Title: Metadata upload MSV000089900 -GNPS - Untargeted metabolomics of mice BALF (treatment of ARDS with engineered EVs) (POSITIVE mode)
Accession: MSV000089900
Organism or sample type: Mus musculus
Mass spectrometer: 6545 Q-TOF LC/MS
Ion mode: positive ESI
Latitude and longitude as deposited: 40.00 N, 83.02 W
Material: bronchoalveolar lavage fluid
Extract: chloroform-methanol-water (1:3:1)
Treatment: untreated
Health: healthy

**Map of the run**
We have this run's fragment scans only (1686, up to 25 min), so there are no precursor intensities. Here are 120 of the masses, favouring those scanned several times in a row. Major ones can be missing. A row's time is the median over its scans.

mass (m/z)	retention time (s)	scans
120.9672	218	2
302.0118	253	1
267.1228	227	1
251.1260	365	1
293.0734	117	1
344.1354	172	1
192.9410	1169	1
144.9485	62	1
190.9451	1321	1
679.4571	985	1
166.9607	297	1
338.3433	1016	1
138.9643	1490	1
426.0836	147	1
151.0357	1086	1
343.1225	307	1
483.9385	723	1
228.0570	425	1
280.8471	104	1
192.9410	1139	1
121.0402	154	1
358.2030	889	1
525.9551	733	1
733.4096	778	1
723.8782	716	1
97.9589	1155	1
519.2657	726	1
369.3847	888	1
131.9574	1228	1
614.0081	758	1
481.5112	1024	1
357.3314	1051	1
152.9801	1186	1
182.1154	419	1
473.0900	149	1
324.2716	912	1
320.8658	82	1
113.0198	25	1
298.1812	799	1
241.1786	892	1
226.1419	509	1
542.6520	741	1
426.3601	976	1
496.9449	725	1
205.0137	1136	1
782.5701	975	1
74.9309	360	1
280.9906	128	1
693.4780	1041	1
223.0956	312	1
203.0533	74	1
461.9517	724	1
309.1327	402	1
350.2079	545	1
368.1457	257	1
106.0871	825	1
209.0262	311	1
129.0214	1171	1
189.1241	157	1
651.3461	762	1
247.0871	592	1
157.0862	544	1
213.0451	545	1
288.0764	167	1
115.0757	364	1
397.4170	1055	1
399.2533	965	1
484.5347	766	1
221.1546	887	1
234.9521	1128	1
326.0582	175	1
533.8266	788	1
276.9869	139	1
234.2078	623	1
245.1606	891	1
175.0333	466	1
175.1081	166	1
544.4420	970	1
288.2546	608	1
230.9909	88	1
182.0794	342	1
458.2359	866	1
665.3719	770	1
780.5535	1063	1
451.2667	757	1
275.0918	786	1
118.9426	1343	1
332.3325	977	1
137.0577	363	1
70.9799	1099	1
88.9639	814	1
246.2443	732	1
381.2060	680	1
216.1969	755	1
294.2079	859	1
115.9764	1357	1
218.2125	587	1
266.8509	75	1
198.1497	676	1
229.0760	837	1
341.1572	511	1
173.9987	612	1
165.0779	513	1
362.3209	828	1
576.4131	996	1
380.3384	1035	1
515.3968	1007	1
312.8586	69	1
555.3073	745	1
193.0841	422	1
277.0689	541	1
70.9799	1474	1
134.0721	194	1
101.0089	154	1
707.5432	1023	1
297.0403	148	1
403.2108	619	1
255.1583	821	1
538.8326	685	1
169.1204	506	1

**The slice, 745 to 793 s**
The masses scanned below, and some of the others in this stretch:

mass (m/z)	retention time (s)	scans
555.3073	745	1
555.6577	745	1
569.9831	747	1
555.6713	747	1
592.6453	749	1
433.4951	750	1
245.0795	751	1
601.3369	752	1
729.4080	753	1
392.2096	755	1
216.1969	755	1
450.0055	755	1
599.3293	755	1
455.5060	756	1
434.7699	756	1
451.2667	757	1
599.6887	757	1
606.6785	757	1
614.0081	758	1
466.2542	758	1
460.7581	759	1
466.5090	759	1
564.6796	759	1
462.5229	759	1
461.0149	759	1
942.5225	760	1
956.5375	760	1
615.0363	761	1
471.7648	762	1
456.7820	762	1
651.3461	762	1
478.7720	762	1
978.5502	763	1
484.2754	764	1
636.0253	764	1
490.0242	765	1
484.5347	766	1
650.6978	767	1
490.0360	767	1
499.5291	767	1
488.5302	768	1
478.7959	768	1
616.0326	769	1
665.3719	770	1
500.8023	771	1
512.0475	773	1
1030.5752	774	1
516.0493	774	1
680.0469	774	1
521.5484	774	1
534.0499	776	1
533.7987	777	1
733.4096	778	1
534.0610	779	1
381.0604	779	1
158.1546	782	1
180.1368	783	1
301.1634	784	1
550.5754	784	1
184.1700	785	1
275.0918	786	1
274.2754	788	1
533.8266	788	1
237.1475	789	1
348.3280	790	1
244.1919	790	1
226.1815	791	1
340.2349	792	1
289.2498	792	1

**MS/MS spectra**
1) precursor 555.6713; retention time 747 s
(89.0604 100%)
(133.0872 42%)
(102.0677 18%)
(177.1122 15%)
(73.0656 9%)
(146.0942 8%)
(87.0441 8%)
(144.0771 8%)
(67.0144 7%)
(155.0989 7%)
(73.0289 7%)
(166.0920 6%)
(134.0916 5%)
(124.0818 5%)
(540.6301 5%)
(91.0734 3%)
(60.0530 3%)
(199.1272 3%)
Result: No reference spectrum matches. No formula scored well.

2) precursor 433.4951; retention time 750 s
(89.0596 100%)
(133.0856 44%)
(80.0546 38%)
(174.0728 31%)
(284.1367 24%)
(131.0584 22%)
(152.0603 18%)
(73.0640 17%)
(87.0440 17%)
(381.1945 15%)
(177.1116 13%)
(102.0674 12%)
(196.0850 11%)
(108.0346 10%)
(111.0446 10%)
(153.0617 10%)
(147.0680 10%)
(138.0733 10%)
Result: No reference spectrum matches. No formula scored well.

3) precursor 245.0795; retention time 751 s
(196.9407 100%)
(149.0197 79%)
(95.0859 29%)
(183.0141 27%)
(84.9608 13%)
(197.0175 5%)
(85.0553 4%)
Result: Ion formula probably C12H14NaO4+. Much of the strong signal is not assigned to this ion.

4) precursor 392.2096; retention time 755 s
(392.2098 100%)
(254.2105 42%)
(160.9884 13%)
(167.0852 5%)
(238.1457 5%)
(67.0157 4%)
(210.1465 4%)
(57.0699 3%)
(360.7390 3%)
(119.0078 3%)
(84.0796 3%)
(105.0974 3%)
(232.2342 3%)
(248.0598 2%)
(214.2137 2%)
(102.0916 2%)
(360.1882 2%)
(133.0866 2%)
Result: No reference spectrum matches. No formula scored well.

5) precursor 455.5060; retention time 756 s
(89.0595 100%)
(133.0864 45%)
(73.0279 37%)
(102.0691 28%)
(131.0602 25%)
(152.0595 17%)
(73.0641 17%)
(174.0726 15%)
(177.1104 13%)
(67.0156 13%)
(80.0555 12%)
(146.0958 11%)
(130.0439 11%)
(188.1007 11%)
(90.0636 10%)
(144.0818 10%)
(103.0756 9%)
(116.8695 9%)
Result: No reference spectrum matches. No formula scored well.

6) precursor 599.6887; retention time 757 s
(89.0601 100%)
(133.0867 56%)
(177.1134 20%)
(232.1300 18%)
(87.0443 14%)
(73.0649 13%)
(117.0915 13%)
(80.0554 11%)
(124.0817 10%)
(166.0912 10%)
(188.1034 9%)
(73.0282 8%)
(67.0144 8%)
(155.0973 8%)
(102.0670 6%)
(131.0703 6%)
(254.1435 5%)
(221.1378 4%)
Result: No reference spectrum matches. No formula scored well.

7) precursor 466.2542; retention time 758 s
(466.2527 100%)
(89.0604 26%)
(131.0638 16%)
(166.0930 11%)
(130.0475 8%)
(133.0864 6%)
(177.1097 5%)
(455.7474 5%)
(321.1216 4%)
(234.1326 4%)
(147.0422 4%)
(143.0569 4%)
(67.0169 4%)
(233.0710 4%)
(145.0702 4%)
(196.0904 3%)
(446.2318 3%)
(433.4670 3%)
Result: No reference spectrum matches. No formula scored well.

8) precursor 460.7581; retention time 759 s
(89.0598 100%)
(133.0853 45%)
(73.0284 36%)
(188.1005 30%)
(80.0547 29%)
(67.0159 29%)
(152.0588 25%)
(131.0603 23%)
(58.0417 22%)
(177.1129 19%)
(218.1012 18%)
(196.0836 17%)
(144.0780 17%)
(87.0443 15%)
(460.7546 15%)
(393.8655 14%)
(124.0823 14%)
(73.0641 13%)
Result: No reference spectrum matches. No formula scored well.

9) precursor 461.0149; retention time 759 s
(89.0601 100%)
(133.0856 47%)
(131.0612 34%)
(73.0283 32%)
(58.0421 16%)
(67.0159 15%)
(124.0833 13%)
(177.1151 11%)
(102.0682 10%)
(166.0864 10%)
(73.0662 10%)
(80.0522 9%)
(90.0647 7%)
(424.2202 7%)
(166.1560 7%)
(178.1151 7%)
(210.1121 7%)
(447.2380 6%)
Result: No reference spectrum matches. No formula scored well.

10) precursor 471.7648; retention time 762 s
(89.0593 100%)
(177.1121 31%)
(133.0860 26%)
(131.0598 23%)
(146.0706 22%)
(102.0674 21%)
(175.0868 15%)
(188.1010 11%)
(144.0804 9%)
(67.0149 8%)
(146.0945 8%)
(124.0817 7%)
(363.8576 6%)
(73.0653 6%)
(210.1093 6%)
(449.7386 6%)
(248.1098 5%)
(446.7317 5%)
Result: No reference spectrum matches. No formula scored well.

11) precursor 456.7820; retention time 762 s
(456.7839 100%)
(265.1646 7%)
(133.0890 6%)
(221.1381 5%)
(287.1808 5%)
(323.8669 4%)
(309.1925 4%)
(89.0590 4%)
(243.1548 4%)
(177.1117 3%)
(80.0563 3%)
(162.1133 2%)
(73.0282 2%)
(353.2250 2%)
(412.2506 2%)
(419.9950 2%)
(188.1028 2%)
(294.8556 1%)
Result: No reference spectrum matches. No formula scored well.

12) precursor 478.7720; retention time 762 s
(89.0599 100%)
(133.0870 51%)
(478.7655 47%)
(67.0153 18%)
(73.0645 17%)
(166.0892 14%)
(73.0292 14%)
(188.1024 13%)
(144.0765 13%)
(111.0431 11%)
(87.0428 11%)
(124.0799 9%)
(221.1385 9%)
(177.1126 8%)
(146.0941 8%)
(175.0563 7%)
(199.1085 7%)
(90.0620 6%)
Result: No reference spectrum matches. No formula scored well.

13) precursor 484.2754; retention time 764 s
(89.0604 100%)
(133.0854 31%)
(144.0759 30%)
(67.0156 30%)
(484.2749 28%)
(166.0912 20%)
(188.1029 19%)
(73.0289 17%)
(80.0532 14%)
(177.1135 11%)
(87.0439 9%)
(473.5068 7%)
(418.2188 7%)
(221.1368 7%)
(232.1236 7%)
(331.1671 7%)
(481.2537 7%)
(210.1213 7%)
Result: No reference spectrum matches. No formula scored well.

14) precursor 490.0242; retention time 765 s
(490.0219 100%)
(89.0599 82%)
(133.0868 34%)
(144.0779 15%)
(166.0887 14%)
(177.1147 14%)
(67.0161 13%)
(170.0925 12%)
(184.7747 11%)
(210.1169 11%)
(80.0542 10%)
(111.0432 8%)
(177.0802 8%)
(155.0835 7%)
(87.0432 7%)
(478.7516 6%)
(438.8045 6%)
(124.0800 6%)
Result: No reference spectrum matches. No formula scored well.

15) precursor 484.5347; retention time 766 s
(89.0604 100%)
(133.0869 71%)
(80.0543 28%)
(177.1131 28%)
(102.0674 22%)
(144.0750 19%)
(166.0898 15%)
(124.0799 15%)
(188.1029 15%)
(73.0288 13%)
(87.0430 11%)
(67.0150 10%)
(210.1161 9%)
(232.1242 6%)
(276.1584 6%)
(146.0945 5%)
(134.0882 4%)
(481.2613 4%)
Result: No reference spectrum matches. No formula scored well.

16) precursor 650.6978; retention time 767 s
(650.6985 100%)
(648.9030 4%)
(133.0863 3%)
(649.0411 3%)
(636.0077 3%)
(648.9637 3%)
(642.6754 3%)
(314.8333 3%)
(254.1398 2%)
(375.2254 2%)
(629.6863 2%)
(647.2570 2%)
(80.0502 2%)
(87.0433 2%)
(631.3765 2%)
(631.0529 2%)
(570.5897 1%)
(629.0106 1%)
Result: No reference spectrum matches. No formula scored well.

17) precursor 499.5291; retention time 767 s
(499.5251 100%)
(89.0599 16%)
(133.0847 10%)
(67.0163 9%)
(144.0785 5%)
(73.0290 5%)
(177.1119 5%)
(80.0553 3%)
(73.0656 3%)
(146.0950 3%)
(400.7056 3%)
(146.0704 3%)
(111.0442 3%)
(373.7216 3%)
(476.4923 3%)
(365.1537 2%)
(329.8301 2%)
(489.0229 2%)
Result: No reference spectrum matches. No formula scored well.

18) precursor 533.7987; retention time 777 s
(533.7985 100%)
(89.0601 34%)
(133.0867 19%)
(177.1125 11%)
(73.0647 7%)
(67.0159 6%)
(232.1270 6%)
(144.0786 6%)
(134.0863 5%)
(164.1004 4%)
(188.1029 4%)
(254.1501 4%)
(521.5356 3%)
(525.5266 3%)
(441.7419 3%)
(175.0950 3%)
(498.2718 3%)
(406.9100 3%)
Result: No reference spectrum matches. No formula scored well.

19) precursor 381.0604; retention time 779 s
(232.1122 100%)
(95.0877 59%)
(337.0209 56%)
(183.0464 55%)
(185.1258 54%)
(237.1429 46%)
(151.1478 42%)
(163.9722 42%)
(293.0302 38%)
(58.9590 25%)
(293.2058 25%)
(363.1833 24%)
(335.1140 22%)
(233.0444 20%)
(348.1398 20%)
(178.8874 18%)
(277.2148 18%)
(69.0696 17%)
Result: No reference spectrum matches. No formula scored well.

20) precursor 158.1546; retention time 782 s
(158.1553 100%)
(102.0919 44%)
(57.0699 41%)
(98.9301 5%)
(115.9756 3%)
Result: Likely formula C9H19NO ([M+H]+, ion C9H20NO+).
Fragment ions:
- 158.1553 precursor
- 102.0919 C5H12NO+ (C4H8 lost)
- 57.0699 C4H9+ (C5H11NO lost)
Candidates for C9H19NO [M+H]+, with the chance of each:
- N,N-dibutylformamide, CCCCN(C=O)CCCC (0.42)
- none of these (0.58)

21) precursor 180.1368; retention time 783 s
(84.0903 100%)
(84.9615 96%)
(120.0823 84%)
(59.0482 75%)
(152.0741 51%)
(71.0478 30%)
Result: Elutes with scan 20, and the two masses fit one molecule, C9H19NO, as [M+H]+ there and [M+Na]+ here. That would make the ion C9H19NNaO+.

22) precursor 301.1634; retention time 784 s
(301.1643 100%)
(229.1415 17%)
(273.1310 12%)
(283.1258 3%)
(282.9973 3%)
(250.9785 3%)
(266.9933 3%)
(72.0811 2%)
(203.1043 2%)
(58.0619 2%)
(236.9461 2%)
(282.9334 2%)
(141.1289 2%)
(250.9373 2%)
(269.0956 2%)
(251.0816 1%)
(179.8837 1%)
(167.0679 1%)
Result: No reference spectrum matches. No formula scored well. Mass differences fit C2H4 to 273.1310.

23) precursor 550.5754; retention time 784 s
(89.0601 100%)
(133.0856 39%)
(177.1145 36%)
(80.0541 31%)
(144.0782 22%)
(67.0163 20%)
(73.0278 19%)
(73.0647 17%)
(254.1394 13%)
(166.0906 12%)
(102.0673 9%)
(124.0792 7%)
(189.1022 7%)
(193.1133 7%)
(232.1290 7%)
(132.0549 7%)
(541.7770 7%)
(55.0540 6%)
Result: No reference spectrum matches. No formula scored well.

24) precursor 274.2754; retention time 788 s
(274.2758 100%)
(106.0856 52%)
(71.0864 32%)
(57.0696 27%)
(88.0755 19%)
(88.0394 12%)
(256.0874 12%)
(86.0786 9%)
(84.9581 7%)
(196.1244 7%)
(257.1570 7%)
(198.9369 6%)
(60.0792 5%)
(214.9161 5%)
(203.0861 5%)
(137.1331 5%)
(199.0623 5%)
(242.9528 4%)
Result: Ion formula C16H36NO2+; adduct and structure open.
Fragment ions:
- 274.2758 precursor
- 137.1331 C10H17+
- 106.0856 C4H12NO2+ (C12H24 lost)
- 88.0755 C4H10NO+ (C12H26O lost)
- 71.0864 C5H11+
- 57.0696 C4H9+
Candidates, with the chance of each:
- Lauryldiethanolamine, CCCCCCCCCCCCN(CCO)CCO as [M+H]+ (0.10)
- Palmitic acid, CCCCCCCCCCCCCCCC(=O)O as [M+NH4]+ (0.09)
- Methyl pentadecanoate, CCCCCCCCCCCCCCC(=O)OC as [M+NH4]+ (0.03)
- none of these (0.78)

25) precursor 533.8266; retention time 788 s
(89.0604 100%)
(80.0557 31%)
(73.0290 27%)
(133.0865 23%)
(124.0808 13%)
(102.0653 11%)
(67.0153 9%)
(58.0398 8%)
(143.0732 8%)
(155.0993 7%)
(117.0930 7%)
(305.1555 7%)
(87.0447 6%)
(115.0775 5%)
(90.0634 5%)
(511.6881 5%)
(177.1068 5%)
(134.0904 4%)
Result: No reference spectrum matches. No formula scored well.

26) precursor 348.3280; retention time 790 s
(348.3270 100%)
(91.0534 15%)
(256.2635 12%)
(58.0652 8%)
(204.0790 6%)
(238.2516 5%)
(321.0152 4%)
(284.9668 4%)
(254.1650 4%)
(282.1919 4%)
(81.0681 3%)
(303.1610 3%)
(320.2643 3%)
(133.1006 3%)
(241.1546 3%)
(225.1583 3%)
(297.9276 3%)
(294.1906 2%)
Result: Ion formula probably C23H42NO+.

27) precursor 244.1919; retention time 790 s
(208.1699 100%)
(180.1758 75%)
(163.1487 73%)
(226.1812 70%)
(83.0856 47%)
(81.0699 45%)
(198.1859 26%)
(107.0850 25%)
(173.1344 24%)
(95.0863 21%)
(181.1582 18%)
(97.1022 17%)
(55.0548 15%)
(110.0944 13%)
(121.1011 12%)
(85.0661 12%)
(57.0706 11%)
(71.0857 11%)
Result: Ion formula C13H26NO3+; adduct and structure open.
Fragment ions:
- 226.1812 C13H24NO2+ (H2O lost)
- 208.1699 C13H22NO+ (2 H2O lost)
- 198.1859 C12H24NO+ (CH2O2 lost)
- 181.1582 C12H21O+ (CH5NO2 lost)
- 180.1758 C12H22N+ (CH2O2 + H2O lost)
- 163.1487 C12H19+
- 121.1011 C9H13+
- 107.0850 C8H11+
- 97.1022 C7H13+ (C6H13NO3 lost)
- 95.0863 C7H11+ (C6H15NO3 lost)
- 83.0856 C6H11+ (C7H15NO3 lost)
- 81.0699 C6H9+ (C7H17NO3 lost)
- 71.0857 C5H11+ (C8H15NO3 lost)
- 57.0706 C4H9+ (C9H17NO3 lost)
- 55.0548 C4H7+ (C9H19NO3 lost)

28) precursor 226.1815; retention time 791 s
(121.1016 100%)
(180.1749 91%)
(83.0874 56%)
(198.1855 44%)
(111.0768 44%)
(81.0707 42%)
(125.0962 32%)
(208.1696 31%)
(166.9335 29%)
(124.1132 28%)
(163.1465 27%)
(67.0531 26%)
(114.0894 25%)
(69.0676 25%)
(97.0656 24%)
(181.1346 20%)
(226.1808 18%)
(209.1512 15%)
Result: Ion formula probably C13H24NO2+.
Fragment ions:
- 226.1808 precursor
- 208.1696 C13H22NO+ (H2O lost)
- 198.1855 C12H24NO+ (CO lost)
- 180.1749 C12H22N+ (CH2O2 lost)
- 125.0962 C8H13O+ (C5H11NO lost)
- 124.1132 C8H14N+ (C5H10O2 lost)
- 121.1016 C9H13+ (C4H11NO2 lost)
- 97.0656 C6H9O+ (C7H15NO lost)
- 81.0707 C6H9+ (C7H15NO2 lost)

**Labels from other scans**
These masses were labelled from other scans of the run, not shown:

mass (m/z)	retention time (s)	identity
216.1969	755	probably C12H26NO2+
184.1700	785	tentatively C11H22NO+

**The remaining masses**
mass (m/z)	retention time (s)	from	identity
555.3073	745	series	probably a PEG-type polymer or detergent, one of a series with steps of C2H4O
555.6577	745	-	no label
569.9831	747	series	probably a PEG-type polymer or detergent, one of a series with steps of C2H4O
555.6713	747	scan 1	no label
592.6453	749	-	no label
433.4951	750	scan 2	no label
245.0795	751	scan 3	tentatively C12H14NaO4+ (the spectrum may be mixed)
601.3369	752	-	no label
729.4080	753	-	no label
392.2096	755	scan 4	no label
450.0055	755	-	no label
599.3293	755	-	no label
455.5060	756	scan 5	no label
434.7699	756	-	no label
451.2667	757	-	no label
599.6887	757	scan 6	no label
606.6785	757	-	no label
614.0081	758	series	probably a PEG-type polymer or detergent, one of a series with steps of C2H4O
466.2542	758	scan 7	no label
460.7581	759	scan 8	no label
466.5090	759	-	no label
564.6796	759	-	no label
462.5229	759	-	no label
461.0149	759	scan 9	no label
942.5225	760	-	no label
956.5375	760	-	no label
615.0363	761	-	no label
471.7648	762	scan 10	no label
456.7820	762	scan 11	no label
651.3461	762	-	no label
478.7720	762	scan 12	no label
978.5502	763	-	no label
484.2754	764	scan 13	no label
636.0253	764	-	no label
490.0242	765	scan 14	no label
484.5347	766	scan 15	no label
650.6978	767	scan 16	no label
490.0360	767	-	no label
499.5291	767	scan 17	no label
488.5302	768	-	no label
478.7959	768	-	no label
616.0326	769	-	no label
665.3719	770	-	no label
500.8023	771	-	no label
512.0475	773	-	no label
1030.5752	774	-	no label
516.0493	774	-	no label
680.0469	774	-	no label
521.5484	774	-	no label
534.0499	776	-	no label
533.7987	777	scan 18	no label
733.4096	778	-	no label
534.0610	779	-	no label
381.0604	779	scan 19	no label
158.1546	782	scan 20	probably C9H19NO [M+H]+
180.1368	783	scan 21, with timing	probably [M+Na]+ of the molecule that gives 158.1546 (C9H19NO)
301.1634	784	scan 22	no label
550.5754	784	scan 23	no label
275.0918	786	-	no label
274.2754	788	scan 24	C16H36NO2+
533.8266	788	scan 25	no label
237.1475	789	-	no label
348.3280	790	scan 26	tentatively C23H42NO+
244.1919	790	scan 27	C13H26NO3+
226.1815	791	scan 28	tentatively C13H24NO2+
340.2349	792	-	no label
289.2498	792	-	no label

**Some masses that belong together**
- At 782 s, 2 masses probably come from one molecule, C9H19NO: 158.1546 [M+H]+ and 180.1368 [M+Na]+.